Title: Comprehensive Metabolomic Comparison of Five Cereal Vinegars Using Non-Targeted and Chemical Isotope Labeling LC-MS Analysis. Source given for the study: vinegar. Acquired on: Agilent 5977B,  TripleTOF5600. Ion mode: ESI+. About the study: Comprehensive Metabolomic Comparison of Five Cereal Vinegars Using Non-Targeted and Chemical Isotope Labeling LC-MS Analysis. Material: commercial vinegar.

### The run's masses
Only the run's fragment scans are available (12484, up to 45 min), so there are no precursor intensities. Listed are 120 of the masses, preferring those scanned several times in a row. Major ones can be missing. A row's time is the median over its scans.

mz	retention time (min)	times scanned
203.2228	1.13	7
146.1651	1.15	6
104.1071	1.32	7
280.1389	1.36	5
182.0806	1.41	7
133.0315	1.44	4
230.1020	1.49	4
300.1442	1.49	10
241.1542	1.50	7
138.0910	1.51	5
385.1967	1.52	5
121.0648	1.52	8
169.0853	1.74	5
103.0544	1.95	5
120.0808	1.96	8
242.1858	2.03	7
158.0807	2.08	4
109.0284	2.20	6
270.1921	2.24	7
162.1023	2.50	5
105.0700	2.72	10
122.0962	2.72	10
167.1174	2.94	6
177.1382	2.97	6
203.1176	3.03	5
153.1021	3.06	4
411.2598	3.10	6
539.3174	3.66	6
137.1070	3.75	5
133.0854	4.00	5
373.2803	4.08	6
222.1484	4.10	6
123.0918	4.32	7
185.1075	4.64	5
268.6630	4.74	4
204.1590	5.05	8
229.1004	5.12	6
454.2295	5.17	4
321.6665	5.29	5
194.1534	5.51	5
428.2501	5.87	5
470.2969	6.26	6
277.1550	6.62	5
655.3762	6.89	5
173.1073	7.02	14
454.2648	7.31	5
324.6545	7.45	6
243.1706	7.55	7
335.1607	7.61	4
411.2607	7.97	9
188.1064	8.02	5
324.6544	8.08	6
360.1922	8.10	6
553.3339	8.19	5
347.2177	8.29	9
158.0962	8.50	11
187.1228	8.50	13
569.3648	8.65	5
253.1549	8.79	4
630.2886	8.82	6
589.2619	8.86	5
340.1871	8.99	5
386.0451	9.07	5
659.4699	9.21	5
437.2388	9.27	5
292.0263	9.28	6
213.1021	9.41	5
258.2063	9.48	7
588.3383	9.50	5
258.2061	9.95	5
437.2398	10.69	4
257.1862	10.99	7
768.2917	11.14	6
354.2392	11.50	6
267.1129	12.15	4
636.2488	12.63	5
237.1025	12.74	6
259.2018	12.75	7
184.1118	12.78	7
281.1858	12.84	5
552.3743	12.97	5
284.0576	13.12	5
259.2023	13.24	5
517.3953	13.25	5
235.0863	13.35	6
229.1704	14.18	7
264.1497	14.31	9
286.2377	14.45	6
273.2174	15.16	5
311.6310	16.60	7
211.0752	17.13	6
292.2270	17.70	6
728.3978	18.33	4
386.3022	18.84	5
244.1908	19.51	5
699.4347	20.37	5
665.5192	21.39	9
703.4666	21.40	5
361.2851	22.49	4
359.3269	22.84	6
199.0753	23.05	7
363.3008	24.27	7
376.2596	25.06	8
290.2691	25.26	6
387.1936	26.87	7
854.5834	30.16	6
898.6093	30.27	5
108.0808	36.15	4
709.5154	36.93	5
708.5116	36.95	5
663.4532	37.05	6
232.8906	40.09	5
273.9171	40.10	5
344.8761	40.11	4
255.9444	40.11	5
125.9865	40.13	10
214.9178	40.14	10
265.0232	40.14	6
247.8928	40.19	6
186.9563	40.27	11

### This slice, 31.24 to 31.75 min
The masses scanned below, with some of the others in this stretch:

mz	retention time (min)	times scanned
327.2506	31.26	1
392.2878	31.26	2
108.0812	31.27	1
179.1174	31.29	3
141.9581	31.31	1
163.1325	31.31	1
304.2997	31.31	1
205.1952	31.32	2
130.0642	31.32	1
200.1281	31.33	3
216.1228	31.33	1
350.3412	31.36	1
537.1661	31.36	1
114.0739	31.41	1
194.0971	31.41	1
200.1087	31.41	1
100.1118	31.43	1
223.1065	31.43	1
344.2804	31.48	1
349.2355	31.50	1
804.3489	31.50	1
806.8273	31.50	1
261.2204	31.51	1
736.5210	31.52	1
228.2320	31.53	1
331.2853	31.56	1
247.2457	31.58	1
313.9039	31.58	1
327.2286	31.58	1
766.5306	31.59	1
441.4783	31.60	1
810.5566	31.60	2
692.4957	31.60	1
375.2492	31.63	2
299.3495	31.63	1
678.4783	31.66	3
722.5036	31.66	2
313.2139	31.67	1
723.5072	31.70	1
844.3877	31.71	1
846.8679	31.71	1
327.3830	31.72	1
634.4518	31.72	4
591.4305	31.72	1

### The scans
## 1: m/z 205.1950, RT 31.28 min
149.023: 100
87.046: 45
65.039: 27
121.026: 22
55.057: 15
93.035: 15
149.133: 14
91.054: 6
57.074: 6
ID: The ion is C15H25+. Much of the strong signal is not assigned to this ion.

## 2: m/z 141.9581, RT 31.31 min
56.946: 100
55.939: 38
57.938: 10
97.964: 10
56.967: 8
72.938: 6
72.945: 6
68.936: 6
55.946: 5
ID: Likely inorganic or metal-containing ion. Estimated probability 0.80.

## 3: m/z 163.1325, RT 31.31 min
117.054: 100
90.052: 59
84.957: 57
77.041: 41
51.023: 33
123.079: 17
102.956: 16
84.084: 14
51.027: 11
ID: Unknown.

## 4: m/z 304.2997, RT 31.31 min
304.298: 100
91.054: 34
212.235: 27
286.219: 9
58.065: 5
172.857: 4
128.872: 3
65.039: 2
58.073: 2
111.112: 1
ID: The ion is C21H38N+. This scan alone may not settle the call.

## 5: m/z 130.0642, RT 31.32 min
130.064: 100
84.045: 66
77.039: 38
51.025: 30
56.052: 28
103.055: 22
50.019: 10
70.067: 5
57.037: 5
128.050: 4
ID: The ion is C9H8N+.

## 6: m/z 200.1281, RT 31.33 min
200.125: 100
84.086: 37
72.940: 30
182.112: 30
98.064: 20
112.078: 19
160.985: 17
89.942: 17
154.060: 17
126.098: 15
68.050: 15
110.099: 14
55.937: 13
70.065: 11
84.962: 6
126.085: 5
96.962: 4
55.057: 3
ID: Small ions: 70.065 C4H8N+, 68.050 C4H6N+.

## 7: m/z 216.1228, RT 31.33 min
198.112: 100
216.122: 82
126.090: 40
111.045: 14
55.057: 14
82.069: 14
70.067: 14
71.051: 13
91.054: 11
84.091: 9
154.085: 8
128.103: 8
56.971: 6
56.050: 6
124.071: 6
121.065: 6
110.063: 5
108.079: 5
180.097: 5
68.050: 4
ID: The ion is C10H18NO4+. Estimated probability 1.00.
Peak assignments: 216.122 C10H18NO4+ precursor; 198.112 C10H16NO3+; 154.085 C8H12NO2+; 126.090 C7H12NO+; 121.065 C8H9O+; 111.045 C6H7O2+; 91.054 C7H7+; 68.050 C4H6N+; 56.050 C3H6N+

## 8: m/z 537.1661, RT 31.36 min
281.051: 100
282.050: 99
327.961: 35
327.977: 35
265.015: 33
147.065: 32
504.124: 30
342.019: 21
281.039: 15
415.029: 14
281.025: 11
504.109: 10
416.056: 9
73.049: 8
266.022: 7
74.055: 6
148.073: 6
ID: Likely siloxane background ion. Estimated probability 0.95.

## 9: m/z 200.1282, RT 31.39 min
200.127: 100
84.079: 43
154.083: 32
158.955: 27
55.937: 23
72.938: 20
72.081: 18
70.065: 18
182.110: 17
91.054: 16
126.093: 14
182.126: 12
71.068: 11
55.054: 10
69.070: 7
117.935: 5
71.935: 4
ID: Ion C10H18NO3+, likely [M+H]+ of C10H17NO3; structure open.

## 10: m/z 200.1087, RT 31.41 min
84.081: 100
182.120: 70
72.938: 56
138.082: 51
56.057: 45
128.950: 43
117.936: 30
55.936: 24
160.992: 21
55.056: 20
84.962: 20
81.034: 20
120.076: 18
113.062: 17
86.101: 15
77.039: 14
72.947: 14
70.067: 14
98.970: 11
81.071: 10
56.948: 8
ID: Small ions: 84.081 C5H10N+, 81.034 C5H5O+, 77.039 C6H5+.

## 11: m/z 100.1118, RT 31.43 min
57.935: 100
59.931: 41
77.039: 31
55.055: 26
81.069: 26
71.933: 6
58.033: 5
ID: Best ion formula, uncertain: C6H14N+. Much of the strong signal is not assigned to this ion.

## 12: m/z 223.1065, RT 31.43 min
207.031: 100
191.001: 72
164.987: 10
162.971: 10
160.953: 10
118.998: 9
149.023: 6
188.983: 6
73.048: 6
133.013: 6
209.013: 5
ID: Likely siloxane background ion. Estimated probability 0.95.

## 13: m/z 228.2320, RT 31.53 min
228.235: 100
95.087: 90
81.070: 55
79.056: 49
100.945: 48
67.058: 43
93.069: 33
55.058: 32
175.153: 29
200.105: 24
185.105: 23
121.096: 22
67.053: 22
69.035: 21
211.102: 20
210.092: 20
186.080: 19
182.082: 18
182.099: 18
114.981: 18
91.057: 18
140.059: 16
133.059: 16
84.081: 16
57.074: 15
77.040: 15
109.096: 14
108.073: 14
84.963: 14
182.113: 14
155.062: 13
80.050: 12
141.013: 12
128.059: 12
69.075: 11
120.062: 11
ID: Small ions: 84.081 C5H10N+.

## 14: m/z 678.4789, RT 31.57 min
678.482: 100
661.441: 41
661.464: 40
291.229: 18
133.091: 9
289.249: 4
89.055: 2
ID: Best ion formula, uncertain: C35H68NO11+. This scan alone may not settle the call.

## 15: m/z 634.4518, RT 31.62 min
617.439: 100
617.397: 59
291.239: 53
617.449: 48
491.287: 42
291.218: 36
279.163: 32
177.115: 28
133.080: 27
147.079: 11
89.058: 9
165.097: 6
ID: The ion is C33H64NO10+. Estimated probability 0.95.
Peak assignments: 491.287 C24H43O10+; 291.218 C15H31O5+; 279.163 C19H21NO+•; 177.115 C11H15NO+•

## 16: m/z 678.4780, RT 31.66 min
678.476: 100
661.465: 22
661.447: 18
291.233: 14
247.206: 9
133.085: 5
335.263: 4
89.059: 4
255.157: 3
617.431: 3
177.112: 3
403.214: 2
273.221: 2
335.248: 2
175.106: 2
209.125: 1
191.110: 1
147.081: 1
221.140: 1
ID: Best ion formula, uncertain: C35H68NO11+. This scan alone may not settle the call. Estimated probability 0.72.
Possible structures for C35H64O11 [M+NH4]+ (probability): 32% CCCCCCCCCc1ccc(OCCOCCOCCOCCOCCOCCOCCOCCOCCOCCO)cc1; 4% CCCCCCCCCc1ccccc1OCCOCCOCCOCCOCCOCCOCCOCCOCCOCCO; 64% not listed
Peak assignments: 678.476 C35H68NO11+ precursor; 661.447 C35H65O11+; 617.431 C33H61O10+; 403.214 C16H35O11+; 335.263 C24H33N+•; 291.233 C19H31O2+; 273.221 C19H29O+; 247.206 C17H27O+; 177.112 C8H17O4+; 147.081 C10H11O+; 133.085 C6H13O3+; 89.059 C4H9O2+

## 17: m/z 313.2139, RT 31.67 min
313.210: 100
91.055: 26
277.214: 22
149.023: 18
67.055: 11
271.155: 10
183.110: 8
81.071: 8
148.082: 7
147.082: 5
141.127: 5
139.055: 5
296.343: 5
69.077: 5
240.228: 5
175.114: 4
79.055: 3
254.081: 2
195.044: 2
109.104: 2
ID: Small ions: 91.055 C7H7+, 81.071 C6H9+, 79.055 C6H7+, 67.055 C5H7+.

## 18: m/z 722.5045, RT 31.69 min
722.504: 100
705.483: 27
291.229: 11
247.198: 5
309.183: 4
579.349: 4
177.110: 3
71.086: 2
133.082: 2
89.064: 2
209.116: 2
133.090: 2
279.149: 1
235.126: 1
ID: Tentatively CCCCCCCCCc1ccc(OCCOCCOCCOCCOCCOCCOCCOCCOCCOCCOCCO)cc1 (C37H68O12, [M+NH4]+). This scan alone may not settle the call. Estimated probability 0.70.
Possible structures for C37H68O12 [M+NH4]+ (probability): 70% CCCCCCCCCc1ccc(OCCOCCOCCOCCOCCOCCOCCOCCOCCOCCOCCO)cc1; 30% not listed
Peak assignments: 722.504 C37H72NO12+ precursor; 705.483 C37H69O12+; 309.183 C21H25O2+; 209.116 C12H17O3+; 71.086 C5H11+

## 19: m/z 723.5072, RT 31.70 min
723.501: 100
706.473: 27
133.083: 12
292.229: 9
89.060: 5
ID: Best ion formula, uncertain: C37H72NO12+. What was isolated is the M+1 isotope of that ion. Estimated probability 0.81.

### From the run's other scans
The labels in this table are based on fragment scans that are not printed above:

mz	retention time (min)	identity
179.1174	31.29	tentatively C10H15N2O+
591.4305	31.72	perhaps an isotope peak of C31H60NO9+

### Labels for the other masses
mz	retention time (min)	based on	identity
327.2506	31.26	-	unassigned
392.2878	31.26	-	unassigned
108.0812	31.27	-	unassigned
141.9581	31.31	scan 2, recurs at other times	probably an inorganic or metal-containing ion (perhaps background, or a peak's tail)
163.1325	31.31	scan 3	unassigned
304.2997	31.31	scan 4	probably C21H38N+
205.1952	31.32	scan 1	probably C15H25+ (the spectrum may be mixed)
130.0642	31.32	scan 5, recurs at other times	probably C9H8N+ (perhaps background, or a peak's tail)
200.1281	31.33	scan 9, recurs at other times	probably C10H17NO3 [M+H]+ (perhaps background, or a peak's tail)
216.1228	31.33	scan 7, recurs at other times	C10H18NO4+ (perhaps background, or a peak's tail)
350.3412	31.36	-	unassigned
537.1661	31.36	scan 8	probably a siloxane background ion
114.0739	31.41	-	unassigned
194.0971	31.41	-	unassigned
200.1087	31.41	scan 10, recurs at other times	unassigned (perhaps background, or a peak's tail)
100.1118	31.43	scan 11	tentatively C6H14N+ (the spectrum may be mixed)
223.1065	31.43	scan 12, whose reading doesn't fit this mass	unassigned
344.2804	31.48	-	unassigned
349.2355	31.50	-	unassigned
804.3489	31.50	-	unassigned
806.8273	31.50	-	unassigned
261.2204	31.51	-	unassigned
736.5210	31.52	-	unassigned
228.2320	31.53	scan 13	unassigned
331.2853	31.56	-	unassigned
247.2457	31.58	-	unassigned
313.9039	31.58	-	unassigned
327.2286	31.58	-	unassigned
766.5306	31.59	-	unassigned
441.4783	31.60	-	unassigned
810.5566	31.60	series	likely an ethoxylated polymer, one of a series with steps of C2H4O
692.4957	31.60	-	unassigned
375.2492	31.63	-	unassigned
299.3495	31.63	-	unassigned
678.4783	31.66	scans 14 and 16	tentatively C35H68NO11+, in a PEG-type series, so probably a contaminant
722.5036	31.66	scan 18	tentatively CCCCCCCCCc1ccc(OCCOCCOCCOCCOCCOCCOCCOCCOCCOCCOCCO)cc1, C37H68O12 [M+NH4]+, usually a lab contaminant
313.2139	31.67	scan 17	unassigned
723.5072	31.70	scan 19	perhaps an isotope peak of C37H72NO12+
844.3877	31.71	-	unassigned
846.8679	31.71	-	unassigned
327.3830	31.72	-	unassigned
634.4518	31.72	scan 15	C33H64NO10+, in a PEG-type series, so probably a contaminant